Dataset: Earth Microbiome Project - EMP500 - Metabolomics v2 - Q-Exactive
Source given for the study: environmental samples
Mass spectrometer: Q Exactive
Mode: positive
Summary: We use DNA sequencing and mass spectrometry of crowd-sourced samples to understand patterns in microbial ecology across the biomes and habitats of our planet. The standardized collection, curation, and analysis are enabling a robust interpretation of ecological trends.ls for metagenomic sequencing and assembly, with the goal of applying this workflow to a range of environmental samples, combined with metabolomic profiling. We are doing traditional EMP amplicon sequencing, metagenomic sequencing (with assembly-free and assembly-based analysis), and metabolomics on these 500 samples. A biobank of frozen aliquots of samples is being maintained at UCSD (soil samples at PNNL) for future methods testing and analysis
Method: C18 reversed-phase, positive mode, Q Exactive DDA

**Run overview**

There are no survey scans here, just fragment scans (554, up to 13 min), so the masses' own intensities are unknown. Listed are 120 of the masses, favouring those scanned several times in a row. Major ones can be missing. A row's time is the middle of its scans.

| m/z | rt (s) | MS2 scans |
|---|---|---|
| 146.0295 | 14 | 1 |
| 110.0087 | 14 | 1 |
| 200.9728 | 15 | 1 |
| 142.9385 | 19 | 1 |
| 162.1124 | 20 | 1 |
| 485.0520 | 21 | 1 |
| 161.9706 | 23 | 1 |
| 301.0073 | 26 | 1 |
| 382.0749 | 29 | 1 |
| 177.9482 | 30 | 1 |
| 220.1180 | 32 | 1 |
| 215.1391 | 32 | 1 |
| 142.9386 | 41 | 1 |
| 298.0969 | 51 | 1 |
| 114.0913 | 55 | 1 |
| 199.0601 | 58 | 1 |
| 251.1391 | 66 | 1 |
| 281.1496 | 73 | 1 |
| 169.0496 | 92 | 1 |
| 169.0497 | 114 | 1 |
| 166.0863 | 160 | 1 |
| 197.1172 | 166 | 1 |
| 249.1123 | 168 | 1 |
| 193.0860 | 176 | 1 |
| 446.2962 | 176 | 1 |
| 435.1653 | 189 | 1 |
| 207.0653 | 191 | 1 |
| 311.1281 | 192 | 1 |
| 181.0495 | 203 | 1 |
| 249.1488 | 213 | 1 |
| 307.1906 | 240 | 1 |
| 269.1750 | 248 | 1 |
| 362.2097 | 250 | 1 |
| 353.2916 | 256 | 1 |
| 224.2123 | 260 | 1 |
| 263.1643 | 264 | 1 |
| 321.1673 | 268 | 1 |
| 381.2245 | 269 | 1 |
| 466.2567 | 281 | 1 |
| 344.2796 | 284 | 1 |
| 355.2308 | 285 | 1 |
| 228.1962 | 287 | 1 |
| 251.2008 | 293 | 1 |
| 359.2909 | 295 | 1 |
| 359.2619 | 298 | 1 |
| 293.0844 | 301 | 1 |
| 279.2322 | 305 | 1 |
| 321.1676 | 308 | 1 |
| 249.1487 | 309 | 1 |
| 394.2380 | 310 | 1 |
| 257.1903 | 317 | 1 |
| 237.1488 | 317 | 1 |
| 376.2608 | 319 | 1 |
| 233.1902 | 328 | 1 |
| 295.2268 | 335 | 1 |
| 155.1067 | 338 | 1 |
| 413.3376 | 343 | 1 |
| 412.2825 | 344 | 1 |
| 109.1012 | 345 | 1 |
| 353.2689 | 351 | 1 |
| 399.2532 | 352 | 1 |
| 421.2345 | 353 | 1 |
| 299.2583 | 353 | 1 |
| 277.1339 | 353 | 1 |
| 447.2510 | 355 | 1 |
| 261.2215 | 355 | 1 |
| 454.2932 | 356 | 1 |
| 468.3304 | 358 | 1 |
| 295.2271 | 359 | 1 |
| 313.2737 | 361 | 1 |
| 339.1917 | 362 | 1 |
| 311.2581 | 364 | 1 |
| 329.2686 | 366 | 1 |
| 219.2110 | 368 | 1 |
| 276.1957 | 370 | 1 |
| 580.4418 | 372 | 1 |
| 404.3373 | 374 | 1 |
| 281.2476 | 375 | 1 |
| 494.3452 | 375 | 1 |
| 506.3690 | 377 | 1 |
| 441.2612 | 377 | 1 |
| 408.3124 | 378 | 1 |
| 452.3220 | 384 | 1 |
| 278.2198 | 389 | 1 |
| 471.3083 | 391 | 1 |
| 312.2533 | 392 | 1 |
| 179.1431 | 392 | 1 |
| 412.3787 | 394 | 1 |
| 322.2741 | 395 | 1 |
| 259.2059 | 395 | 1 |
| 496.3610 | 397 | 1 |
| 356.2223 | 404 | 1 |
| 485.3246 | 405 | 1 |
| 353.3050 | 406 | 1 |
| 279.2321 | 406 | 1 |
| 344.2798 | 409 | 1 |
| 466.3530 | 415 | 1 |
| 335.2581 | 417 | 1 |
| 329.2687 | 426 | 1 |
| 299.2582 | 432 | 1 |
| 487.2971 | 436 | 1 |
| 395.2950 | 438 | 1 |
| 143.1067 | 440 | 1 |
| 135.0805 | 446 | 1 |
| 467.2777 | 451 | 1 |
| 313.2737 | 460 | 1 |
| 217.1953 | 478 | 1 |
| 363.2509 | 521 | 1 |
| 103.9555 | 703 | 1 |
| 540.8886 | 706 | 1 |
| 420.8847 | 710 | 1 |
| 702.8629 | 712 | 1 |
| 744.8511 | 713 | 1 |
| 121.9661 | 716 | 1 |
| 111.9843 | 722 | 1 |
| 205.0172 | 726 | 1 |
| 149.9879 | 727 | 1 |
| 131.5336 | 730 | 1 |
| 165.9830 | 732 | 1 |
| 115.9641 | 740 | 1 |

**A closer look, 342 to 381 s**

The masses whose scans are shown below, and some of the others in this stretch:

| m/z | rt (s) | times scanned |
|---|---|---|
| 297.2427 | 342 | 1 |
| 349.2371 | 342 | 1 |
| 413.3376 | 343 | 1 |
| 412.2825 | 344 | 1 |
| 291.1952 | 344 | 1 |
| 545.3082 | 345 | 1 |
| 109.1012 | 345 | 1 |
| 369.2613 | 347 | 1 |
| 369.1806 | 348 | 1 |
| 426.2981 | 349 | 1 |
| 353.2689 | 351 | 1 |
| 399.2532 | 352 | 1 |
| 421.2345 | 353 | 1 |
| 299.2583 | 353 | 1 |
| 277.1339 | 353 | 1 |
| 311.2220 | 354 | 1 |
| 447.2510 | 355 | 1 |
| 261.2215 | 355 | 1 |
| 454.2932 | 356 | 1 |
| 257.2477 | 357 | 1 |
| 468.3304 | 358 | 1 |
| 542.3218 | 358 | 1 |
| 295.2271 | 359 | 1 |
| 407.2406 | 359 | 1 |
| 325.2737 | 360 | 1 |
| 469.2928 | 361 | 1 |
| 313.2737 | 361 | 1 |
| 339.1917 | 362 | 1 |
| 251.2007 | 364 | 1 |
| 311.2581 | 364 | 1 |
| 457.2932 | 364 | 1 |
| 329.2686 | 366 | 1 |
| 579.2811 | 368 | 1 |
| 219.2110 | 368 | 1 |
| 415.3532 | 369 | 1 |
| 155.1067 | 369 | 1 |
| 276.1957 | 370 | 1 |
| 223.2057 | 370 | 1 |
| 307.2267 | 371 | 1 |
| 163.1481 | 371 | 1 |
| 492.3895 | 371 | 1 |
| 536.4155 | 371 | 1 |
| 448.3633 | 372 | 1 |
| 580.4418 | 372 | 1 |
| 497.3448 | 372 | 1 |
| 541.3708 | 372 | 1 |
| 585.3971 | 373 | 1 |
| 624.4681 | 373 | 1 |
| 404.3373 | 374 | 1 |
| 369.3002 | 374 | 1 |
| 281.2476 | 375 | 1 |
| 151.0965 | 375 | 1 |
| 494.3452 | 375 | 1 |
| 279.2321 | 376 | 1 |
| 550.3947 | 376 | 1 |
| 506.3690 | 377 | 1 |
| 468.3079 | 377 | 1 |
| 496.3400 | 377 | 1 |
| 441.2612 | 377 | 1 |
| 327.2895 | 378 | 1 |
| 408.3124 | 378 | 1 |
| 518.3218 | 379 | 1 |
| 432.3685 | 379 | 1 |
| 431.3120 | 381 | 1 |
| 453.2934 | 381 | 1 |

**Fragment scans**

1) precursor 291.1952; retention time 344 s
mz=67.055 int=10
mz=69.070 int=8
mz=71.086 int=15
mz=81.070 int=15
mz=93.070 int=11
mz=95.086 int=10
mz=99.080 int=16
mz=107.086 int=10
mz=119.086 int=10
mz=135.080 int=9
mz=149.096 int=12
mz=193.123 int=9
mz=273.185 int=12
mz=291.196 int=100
Tentatively the lipid FA 18:4;O2 (C18H28O4, [M+H-H2O]+).
Peak formulas, by exact mass:
- 291.196 C18H27O3+ precursor
- 273.185 C18H25O2+ loss of H2O
- 193.123 C12H17O2+ loss of C6H10O
- 149.096 C10H13O+
- 135.080 C9H11O+
- 119.086 C9H11+
- 107.086 C8H11+
- 99.080 C6H11O+
- 95.086 C7H11+
- 93.070 C7H9+
- 81.070 C6H9+
- 71.086 C5H11+
- 69.070 C5H9+
- 67.055 C5H7+

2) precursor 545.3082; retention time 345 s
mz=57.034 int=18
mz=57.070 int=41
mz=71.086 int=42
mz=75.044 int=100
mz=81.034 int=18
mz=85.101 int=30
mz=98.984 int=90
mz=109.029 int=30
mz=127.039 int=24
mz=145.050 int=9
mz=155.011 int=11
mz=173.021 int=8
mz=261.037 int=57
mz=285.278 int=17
Tentatively the lipid LPI O-15:0 (C24H49O11P, [M+H]+).
Peak formulas, by exact mass:
- 285.278 C18H37O2+
- 261.037 C6H14O9P+
- 173.021 C3H10O6P+
- 155.011 C3H8O5P+
- 145.050 C6H9O4+
- 127.039 C6H7O3+
- 109.029 C6H5O2+
- 98.984 H4O4P+
- 85.101 C6H13+
- 81.034 C5H5O+
- 75.044 C3H7O2+
- 71.086 C5H11+
- 57.070 C4H9+
- 57.034 C3H5O+

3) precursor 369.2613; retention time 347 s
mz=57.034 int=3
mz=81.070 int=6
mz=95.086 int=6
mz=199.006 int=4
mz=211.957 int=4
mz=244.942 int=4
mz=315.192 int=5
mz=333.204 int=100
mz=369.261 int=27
Low-mass fragments fit 95.086 C7H11+, 81.070 C6H9+. No formula scored well. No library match.

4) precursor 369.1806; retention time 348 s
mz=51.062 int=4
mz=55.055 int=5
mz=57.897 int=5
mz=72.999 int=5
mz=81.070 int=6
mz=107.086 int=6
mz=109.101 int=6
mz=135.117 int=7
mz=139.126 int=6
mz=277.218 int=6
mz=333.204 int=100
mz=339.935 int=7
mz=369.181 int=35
Ion C18H31ClNaO4+, likely [M+Na]+ of C18H31ClO4; structure open.
Peak formulas, by exact mass:
- 369.181 C18H31ClNaO4+ precursor
- 333.204 C18H30NaO4+ loss of HCl
- 135.117 C10H15+
- 109.101 C8H13+
- 107.086 C8H11+
- 81.070 C6H9+
- 55.055 C4H7+

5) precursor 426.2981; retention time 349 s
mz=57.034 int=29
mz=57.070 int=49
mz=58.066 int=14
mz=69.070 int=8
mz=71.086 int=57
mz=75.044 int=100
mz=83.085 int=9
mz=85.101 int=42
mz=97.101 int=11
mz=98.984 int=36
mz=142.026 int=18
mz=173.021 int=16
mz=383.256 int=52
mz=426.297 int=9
Tentatively the lipid LPE O-15:0 (C20H44NO6P, [M+H]+).
Peak formulas, by exact mass:
- 426.297 C20H45NO6P+ precursor
- 383.256 C18H40O6P+ loss of C2H5N
- 173.021 C3H10O6P+
- 142.026 C2H9NO4P+
- 98.984 H4O4P+
- 97.101 C7H13+
- 85.101 C6H13+
- 83.085 C6H11+
- 75.044 C3H7O2+
- 71.086 C5H11+
- 69.070 C5H9+
- 58.066 C3H8N+
- 57.070 C4H9+
- 57.034 C3H5O+

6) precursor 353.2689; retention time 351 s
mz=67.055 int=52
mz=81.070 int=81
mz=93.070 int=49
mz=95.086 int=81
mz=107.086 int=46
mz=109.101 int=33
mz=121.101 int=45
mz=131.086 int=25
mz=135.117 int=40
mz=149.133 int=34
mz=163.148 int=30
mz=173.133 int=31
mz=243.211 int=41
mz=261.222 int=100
Tentatively the lipid MG 18:3 (C21H36O4, [M+H]+).
Peak formulas, by exact mass:
- 261.222 C18H29O+ loss of C3H8O3
- 243.211 C18H27+
- 173.133 C13H17+
- 163.148 C12H19+
- 149.133 C11H17+
- 135.117 C10H15+
- 131.086 C10H11+
- 121.101 C9H13+
- 109.101 C8H13+
- 107.086 C8H11+
- 95.086 C7H11+
- 93.070 C7H9+
- 81.070 C6H9+
- 67.055 C5H7+

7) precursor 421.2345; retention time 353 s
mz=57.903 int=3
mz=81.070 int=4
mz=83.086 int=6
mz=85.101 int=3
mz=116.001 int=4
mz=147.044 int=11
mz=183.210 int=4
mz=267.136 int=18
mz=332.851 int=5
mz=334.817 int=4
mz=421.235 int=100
Ion C25H34NaO4+, likely [M+Na]+ of C25H34O4; structure open. Class: Prenol lipids. This ion alone may not settle the call.
Peak formulas, by exact mass:
- 421.235 C25H34NaO4+ precursor
- 267.136 C16H20NaO2+
- 147.044 C9H7O2+
- 85.101 C6H13+
- 83.086 C6H11+
- 81.070 C6H9+

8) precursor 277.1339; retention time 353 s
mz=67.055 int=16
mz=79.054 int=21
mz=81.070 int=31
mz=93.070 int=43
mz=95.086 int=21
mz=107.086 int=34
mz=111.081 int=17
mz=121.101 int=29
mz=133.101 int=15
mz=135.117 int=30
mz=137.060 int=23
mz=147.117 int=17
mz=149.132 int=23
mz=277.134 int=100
The ion is C18H17N2O+. This scan alone may not settle the call.
Peak formulas, by exact mass:
- 277.134 C18H17N2O+ precursor
- 133.101 C10H13+
- 111.081 C7H11O+
- 107.086 C8H11+
- 95.086 C7H11+
- 93.070 C7H9+
- 81.070 C6H9+
- 79.054 C6H7+
- 67.055 C5H7+

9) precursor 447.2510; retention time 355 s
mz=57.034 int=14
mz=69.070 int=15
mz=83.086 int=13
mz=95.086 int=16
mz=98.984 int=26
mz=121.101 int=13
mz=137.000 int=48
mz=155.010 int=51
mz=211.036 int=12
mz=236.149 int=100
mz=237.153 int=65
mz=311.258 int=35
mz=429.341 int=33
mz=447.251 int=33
Tentative composition C22H40O7P+. This ion alone may not settle the call.
Peak formulas, by exact mass:
- 447.251 C22H40O7P+ precursor
- 311.258 C19H35O3+
- 211.036 C6H12O6P+
- 155.010 C3H8O5P+
- 137.000 C3H6O4P+
- 121.101 C9H13+
- 98.984 H4O4P+
- 95.086 C7H11+
- 83.086 C6H11+
- 69.070 C5H9+
- 57.034 C3H5O+

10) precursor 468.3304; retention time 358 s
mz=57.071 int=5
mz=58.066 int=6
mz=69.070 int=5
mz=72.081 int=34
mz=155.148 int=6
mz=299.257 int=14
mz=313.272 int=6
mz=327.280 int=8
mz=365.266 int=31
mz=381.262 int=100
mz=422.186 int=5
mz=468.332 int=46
Tentative composition C26H46NO6+. This scan alone may not settle the call.

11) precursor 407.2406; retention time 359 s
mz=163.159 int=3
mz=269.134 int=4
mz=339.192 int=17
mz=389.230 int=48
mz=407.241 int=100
Tentative composition C21H36NaO6+.
Peak formulas, by exact mass:
- 407.241 C21H36NaO6+ precursor
- 389.230 C21H34NaO5+ loss of H2O
Candidates for C21H36O6 [M+Na]+, with the chance of each:
- dihydrostemphyloxin I, CCC(CO)C1C(C)(O)C(=O)C2CC(C)(O)CC(C)C2C1(C)C(=O)CCO: 0.09
- CCC(C)C1C(C)(O)C(=O)C2CC(O)(CO)CC(C)C2C1(C)C(=O)CCO: 0.03
- other: 0.88

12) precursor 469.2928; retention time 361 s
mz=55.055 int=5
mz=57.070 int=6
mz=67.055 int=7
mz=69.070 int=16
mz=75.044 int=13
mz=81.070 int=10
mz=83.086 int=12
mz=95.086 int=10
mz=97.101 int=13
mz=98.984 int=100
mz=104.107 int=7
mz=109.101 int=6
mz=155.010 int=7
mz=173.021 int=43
Tentatively the lipid LPG O-16:1 (C22H45O8P, [M+H]+).
Peak formulas, by exact mass:
- 173.021 C3H10O6P+
- 155.010 C3H8O5P+
- 109.101 C8H13+
- 98.984 H4O4P+
- 97.101 C7H13+
- 95.086 C7H11+
- 83.086 C6H11+
- 81.070 C6H9+
- 75.044 C3H7O2+
- 69.070 C5H9+
- 67.055 C5H7+
- 57.070 C4H9+
- 55.055 C4H7+

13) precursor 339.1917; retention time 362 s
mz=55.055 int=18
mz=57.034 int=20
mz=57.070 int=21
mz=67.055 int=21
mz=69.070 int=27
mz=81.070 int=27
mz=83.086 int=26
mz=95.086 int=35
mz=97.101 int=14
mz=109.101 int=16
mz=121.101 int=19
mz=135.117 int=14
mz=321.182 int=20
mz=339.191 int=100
Formula only (level 4): ion C17H27N2O5+; adduct uncertain.
Peak formulas, by exact mass:
- 339.191 C17H27N2O5+ precursor
- 321.182 C17H25N2O4+ loss of H2O
- 135.117 C10H15+
- 121.101 C9H13+
- 109.101 C8H13+
- 97.101 C7H13+
- 95.086 C7H11+
- 83.086 C6H11+
- 81.070 C6H9+
- 69.070 C5H9+
- 67.055 C5H7+
- 57.070 C4H9+
- 57.034 C3H5O+
- 55.055 C4H7+

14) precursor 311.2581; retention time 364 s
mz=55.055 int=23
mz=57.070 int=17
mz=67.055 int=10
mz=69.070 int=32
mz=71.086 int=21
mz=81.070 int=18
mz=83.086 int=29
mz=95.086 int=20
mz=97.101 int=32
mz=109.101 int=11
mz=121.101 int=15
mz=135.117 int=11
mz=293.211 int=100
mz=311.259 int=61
The ion is C19H35O3+.
Peak formulas, by exact mass:
- 311.259 C19H35O3+ precursor
- 135.117 C10H15+
- 121.101 C9H13+
- 109.101 C8H13+
- 97.101 C7H13+
- 95.086 C7H11+
- 83.086 C6H11+
- 81.070 C6H9+
- 71.086 C5H11+
- 69.070 C5H9+
- 67.055 C5H7+
- 57.070 C4H9+
- 55.055 C4H7+

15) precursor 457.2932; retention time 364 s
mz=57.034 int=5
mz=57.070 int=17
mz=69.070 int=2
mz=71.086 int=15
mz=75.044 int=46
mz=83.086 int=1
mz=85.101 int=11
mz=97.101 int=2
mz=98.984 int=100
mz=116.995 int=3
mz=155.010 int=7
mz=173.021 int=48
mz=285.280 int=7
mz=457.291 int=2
Likely the lipid LPG O-15:0 (C21H45O8P, [M+H]+).
Peak formulas, by exact mass:
- 457.291 C21H46O8P+ precursor
- 285.280 C18H37O2+
- 173.021 C3H10O6P+
- 155.010 C3H8O5P+
- 98.984 H4O4P+
- 85.101 C6H13+
- 75.044 C3H7O2+
- 71.086 C5H11+
- 57.070 C4H9+
- 57.034 C3H5O+

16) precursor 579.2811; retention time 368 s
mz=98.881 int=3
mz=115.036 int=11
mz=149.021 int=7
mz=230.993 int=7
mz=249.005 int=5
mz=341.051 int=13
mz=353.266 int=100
Likely the lipid SQMG 16:0 (C25H48O11S, [M+Na]+).
Peak formulas, by exact mass:
- 353.266 C19H38NaO4+
- 341.051 C9H18NaO10S+
- 249.005 C6H10NaO7S+
- 115.036 C3H8NaO3+

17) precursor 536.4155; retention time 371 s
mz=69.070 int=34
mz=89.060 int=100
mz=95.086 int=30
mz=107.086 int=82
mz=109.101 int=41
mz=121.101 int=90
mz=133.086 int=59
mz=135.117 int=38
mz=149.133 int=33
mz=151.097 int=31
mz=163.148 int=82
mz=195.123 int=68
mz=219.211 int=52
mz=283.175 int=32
Ion C28H58NO8+, likely [M+NH4]+ of C28H54O8; structure open.
Peak formulas, by exact mass:
- 283.175 C12H27O7+
- 219.211 C16H27+
- 195.123 C8H19O5+
- 163.148 C12H19+
- 151.097 C6H15O4+
- 149.133 C11H17+
- 135.117 C10H15+
- 121.101 C9H13+
- 109.101 C8H13+
- 107.086 C8H11+
- 95.086 C7H11+
- 69.070 C5H9+

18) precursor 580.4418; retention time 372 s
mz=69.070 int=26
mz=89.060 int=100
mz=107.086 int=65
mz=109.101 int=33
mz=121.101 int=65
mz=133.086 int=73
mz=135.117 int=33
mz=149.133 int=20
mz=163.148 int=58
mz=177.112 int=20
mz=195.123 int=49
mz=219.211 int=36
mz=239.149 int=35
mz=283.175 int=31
Ion C30H62NO9+, likely [M+NH4]+ of C30H58O9; structure open.
Peak formulas, by exact mass:
- 283.175 C12H27O7+
- 239.149 C10H23O6+
- 219.211 C16H27+
- 195.123 C8H19O5+
- 177.112 C8H17O4+
- 163.148 C12H19+
- 149.133 C11H17+
- 135.117 C10H15+
- 133.086 C6H13O3+
- 121.101 C9H13+
- 109.101 C8H13+
- 107.086 C8H11+
- 89.060 C4H9O2+
- 69.070 C5H9+

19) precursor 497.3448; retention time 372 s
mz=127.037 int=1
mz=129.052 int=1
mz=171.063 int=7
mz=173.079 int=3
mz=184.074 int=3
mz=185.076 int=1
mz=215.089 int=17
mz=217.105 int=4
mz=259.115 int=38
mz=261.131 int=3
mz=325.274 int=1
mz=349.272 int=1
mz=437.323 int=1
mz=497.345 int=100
Candidate ion formulas, none certain: C26H50NaO7+, score 0.47. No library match.

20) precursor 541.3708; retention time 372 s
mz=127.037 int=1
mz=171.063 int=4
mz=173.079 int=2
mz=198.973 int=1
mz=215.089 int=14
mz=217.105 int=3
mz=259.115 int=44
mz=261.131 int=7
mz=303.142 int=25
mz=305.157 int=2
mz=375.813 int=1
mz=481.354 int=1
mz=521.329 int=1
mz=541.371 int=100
Elutes with scan 17, and together they fit one molecule, C28H54O8, as [M+NH4]+ there and [M+Na]+ here. That would make the ion C28H54NaO8+.
Peak formulas, by exact mass:
- 541.371 C28H54NaO8+ precursor
- 303.142 C12H24NaO7+
- 261.131 C10H22NaO6+
- 259.115 C10H20NaO6+
- 217.105 C8H18NaO5+
- 215.089 C8H16NaO5+
- 173.079 C6H14NaO4+
- 171.063 C6H12NaO4+

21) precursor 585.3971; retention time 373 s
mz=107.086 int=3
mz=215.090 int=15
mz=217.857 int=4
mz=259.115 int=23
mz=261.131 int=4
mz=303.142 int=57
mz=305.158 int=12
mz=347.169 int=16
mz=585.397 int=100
Appears at about the same time as scan 18, and the two masses fit one molecule, C30H58O9, as [M+NH4]+ there and [M+Na]+ here. So this ion is probably C30H58NaO9+.
Peak formulas, by exact mass:
- 585.397 C30H58NaO9+ precursor
- 347.169 C16H27O8+
- 305.158 C12H26NaO7+
- 303.142 C12H24NaO7+
- 261.131 C10H22NaO6+
- 259.115 C10H20NaO6+
- 215.090 C8H16NaO5+
- 107.086 C8H11+

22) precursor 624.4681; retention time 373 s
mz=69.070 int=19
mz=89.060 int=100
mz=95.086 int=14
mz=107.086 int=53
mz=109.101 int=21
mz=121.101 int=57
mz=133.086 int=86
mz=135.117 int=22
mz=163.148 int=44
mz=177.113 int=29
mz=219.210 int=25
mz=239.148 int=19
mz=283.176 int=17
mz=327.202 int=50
Ion C32H66NO10+, likely [M+NH4]+ of C32H62O10; structure open.
Peak formulas, by exact mass:
- 327.202 C14H31O8+
- 283.176 C12H27O7+
- 219.210 C16H27+
- 177.113 C8H17O4+
- 163.148 C12H19+
- 135.117 C10H15+
- 133.086 C6H13O3+
- 121.101 C9H13+
- 109.101 C8H13+
- 107.086 C8H11+
- 95.086 C7H11+
- 89.060 C4H9O2+
- 69.070 C5H9+

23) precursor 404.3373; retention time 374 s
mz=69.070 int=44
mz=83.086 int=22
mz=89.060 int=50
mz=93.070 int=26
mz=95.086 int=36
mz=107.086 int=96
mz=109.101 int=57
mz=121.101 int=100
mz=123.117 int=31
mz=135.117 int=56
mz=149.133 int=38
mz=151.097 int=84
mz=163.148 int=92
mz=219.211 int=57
Ion C22H46NO5+, likely [M+NH4]+ of C22H42O5; structure open.
Peak formulas, by exact mass:
- 219.211 C16H27+
- 163.148 C12H19+
- 151.097 C6H15O4+
- 149.133 C11H17+
- 135.117 C10H15+
- 123.117 C9H15+
- 121.101 C9H13+
- 109.101 C8H13+
- 107.086 C8H11+
- 95.086 C7H11+
- 93.070 C7H9+
- 83.086 C6H11+
- 69.070 C5H9+

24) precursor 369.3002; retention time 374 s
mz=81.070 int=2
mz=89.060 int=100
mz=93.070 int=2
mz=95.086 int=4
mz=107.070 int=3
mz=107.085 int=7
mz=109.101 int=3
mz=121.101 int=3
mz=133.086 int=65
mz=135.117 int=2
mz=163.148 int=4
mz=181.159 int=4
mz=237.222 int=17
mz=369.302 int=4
Tentative composition C22H41O4+.
Peak formulas, by exact mass:
- 369.302 C22H41O4+ precursor
- 237.222 C16H29O+
- 107.085 C8H11+

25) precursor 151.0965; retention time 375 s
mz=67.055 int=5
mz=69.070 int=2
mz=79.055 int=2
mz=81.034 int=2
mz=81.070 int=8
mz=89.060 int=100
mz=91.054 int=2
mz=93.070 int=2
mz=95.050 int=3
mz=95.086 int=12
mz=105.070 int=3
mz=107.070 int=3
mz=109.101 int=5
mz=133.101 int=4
Tentatively Triethylene glycol, OCCOCCOCCO or a related isomer (C6H14O4, [M+H]+). Class: Organooxygen compounds.
Peak formulas, by exact mass:
- 89.060 C4H9O2+ loss of C2H6O2
- 67.055 C5H7+
Candidates for C6H14O4 [M+H]+, with the chance of each:
- Triethylene glycol, OCCOCCOCCO: 0.46
- other: 0.54

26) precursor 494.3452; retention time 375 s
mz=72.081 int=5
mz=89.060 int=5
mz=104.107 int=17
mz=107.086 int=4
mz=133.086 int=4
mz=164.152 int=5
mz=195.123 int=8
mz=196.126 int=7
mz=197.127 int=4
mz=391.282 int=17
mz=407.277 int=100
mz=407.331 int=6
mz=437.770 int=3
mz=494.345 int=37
Tentative composition C26H49NNaO6+. This scan alone may not settle the call.
Peak formulas, by exact mass:
- 494.345 C26H49NNaO6+ precursor
- 407.277 C22H40NaO5+ loss of C4H9NO
- 391.282 C22H40NaO4+
- 195.123 C8H19O5+
- 104.107 C5H14NO+
- 72.081 C4H10N+

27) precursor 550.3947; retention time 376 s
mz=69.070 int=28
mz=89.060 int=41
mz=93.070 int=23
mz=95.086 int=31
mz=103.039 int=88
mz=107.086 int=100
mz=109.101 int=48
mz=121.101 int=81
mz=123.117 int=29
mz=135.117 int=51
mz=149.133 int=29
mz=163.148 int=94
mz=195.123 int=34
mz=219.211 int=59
Tentative composition C28H56NO9+.
Peak formulas, by exact mass:
- 219.211 C16H27+
- 195.123 C8H19O5+
- 163.148 C12H19+
- 149.133 C11H17+
- 135.117 C10H15+
- 123.117 C9H15+
- 121.101 C9H13+
- 109.101 C8H13+
- 107.086 C8H11+
- 103.039 C4H7O3+
- 95.086 C7H11+
- 93.070 C7H9+
- 89.060 C4H9O2+
- 69.070 C5H9+

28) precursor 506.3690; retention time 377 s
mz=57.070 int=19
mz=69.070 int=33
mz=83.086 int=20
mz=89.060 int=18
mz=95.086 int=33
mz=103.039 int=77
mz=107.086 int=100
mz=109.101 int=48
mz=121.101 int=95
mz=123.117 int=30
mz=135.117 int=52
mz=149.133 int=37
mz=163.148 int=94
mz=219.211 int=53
Tentative composition C26H52NO8+.
Peak formulas, by exact mass:
- 219.211 C16H27+
- 163.148 C12H19+
- 149.133 C11H17+
- 135.117 C10H15+
- 123.117 C9H15+
- 121.101 C9H13+
- 109.101 C8H13+
- 107.086 C8H11+
- 103.039 C4H7O3+
- 95.086 C7H11+
- 89.060 C4H9O2+
- 83.086 C6H11+
- 69.070 C5H9+
- 57.070 C4H9+

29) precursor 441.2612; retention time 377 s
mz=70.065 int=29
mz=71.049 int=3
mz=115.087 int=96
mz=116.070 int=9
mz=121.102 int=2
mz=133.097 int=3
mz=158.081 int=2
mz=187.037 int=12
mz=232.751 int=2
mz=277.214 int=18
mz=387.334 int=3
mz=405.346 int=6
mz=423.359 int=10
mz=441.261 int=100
Low-mass fragments fit 116.070 C5H10NO2+, 115.087 C5H11N2O+, 70.065 C4H8N+. Often a marker: 70.065 (proline immonium); isomers are possible. Candidate ion formulas, none certain: C23H33N6O3+, score 0.37. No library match.

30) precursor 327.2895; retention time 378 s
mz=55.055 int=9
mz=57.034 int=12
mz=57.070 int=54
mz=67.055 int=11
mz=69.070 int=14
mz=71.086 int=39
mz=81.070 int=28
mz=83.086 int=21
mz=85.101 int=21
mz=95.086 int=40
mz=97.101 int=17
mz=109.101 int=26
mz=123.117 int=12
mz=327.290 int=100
Tentatively the lipid MG 17:0 (C20H40O4, [M+H-H2O]+).
Peak formulas, by exact mass:
- 327.290 C20H39O3+ precursor
- 123.117 C9H15+
- 109.101 C8H13+
- 97.101 C7H13+
- 95.086 C7H11+
- 85.101 C6H13+
- 83.086 C6H11+
- 81.070 C6H9+
- 71.086 C5H11+
- 69.070 C5H9+
- 67.055 C5H7+
- 57.070 C4H9+
- 57.034 C3H5O+
- 55.055 C4H7+

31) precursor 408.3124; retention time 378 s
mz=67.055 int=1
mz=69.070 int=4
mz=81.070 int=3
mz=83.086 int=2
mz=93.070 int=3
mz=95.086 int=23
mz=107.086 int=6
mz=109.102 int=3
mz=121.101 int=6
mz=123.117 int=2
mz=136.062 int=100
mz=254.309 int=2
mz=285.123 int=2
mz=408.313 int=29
Ion C25H38N5+, likely [M+H]+ of C25H37N5; structure open.
Peak formulas, by exact mass:
- 408.313 C25H38N5+ precursor
- 136.062 C5H6N5+
- 121.101 C9H13+
- 107.086 C8H11+
- 95.086 C7H11+
Candidates for C25H37N5 [M+H]+, with the chance of each:
- C=C1CCC2C(C)(C)CCCC2(C)C1CCC(C)=CCn1cnc2ncnc(N)c21 (in silico): 0.07
- CC(C)=CCCC(C)=CCCC(C)=CCCC(C)=CCn1cnc2ncnc(N)c21: 0.05
- CC(=CCn1cnc2ncnc(N)c21)CCC1(C)C(C)CCC2(C)C(C)=CCCC21 (in silico): 0.04
- CC(=CCn1cnc2ncnc(N)c21)CCC1(C)C2=CCCC(C)(C)C2CCC1C (in silico): 0.03
- other: 0.81

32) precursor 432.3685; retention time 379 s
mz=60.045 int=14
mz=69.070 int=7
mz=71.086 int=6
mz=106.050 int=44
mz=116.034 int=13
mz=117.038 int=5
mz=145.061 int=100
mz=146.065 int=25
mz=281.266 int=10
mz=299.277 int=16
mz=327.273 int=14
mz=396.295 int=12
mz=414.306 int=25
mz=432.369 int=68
Tentative composition C24H50NO5+. This ion alone may not settle the call. Some main peaks are unassigned, so the spectrum may be mixed.

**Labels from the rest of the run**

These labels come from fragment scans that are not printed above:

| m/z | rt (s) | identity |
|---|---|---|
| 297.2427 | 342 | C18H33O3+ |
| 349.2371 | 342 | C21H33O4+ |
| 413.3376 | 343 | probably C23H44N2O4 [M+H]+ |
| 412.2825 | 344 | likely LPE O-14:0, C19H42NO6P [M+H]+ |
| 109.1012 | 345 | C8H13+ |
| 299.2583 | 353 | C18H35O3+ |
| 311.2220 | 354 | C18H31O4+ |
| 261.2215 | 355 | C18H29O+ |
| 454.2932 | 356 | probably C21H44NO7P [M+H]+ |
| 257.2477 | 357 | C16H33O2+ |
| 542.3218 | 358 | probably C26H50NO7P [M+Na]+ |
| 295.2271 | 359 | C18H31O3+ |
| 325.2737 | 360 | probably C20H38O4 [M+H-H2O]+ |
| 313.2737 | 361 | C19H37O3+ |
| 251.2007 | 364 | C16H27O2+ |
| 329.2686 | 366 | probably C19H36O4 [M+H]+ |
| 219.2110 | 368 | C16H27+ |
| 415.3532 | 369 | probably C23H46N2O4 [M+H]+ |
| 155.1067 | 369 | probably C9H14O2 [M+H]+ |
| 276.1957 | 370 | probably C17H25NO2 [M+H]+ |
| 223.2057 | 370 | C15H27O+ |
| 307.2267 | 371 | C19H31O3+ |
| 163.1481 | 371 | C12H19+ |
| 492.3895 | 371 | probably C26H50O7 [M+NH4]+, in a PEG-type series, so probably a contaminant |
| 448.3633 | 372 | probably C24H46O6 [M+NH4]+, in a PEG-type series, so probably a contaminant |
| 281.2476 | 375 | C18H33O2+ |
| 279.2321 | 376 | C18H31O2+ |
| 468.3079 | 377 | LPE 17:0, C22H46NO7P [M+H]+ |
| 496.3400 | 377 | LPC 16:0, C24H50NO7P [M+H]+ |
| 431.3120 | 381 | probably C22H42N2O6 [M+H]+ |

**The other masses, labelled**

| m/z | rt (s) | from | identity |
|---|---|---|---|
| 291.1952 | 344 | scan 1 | tentatively FA 18:4;O2, C18H28O4 [M+H-H2O]+ |
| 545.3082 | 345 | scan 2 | tentatively LPI O-15:0, C24H49O11P [M+H]+ |
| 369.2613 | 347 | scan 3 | unknown |
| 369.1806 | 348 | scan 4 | probably C18H31ClO4 [M+Na]+ |
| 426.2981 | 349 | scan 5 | tentatively LPE O-15:0, C20H44NO6P [M+H]+ |
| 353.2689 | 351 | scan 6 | tentatively MG 18:3, C21H36O4 [M+H]+ |
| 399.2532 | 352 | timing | probably [M+H]+ of the molecule that gives 421.2345 (C25H34O4) |
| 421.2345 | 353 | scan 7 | probably C25H34O4 [M+Na]+ |
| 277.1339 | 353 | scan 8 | probably C18H17N2O+ |
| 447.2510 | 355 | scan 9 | tentatively C22H40O7P+ |
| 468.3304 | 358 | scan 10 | tentatively C26H46NO6+ |
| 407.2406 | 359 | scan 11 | tentatively C21H36NaO6+ |
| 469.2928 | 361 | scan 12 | tentatively LPG O-16:1, C22H45O8P [M+H]+ |
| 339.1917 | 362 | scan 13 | C17H27N2O5+ |
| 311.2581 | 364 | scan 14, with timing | probably [M+H-H2O]+ of the molecule that gives 329.2686 (C19H36O4) |
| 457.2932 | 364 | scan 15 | likely LPG O-15:0, C21H45O8P [M+H]+ |
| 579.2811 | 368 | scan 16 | likely SQMG 16:0, C25H48O11S [M+Na]+ |
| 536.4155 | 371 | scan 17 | probably C28H54O8 [M+NH4]+, in a PEG-type series, so probably a contaminant |
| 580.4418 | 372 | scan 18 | probably C30H58O9 [M+NH4]+, in a PEG-type series, so probably a contaminant |
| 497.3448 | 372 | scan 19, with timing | probably [M+Na]+ of the molecule that gives 492.3895 (C26H50O7), in a PEG-type series, so probably a contaminant |
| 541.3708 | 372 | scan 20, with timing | probably [M+Na]+ of the molecule that gives 536.4155 (C28H54O8), in a PEG-type series, so probably a contaminant |
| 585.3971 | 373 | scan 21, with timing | probably [M+Na]+ of the molecule that gives 580.4418 (C30H58O9), in a PEG-type series, so probably a contaminant |
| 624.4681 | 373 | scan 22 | probably C32H62O10 [M+NH4]+, in a PEG-type series, so probably a contaminant |
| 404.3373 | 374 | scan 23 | probably C22H42O5 [M+NH4]+, in a PEG-type series, so probably a contaminant |
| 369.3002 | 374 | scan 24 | tentatively C22H41O4+ |
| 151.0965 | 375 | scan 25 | tentatively Triethylene glycol or an isomer, C6H14O4 [M+H]+, usually a lab contaminant |
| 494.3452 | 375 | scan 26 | tentatively C26H49NNaO6+ |
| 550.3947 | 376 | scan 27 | tentatively C28H56NO9+ |
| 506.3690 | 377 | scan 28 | tentatively C26H52NO8+ |
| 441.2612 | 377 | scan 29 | unknown |
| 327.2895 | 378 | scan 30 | tentatively MG 17:0, C20H40O4 [M+H-H2O]+ |
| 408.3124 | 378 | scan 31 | probably C25H37N5 [M+H]+ |
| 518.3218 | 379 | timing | probably [M+Na]+ of the molecule that gives 496.3400 (LPC 16:0) |
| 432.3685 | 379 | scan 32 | tentatively C24H50NO5+ (the spectrum may be mixed) |
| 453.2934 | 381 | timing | probably [M+Na]+ of the molecule that gives 431.3120 (C22H42N2O6) |

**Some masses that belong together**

- At 353 s, 2 masses probably come from one molecule, C25H34O4: 421.2345 [M+Na]+ and 399.2532 [M+H]+.
- At 366 s, 2 masses probably come from one molecule, C19H36O4: 329.2686 [M+H]+ and 311.2581 [M+H-H2O]+.
- At 371 s, 2 masses probably come from one molecule, C26H50O7, in a PEG-type series, so probably a contaminant: 492.3895 [M+NH4]+ and 497.3448 [M+Na]+.
- At 371 s, 2 masses probably come from one molecule, C28H54O8, in a PEG-type series, so probably a contaminant: 536.4155 [M+NH4]+ and 541.3708 [M+Na]+.
- At 372 s, 2 masses probably come from one molecule, C30H58O9, in a PEG-type series, so probably a contaminant: 580.4418 [M+NH4]+ and 585.3971 [M+Na]+.
- At 377 s, 2 masses probably come from one molecule, LPC 16:0 (C24H50NO7P): 496.3400 [M+H]+ and 518.3218 [M+Na]+.
- At 381 s, 2 masses probably come from one molecule, C22H42N2O6: 431.3120 [M+H]+ and 453.2934 [M+Na]+.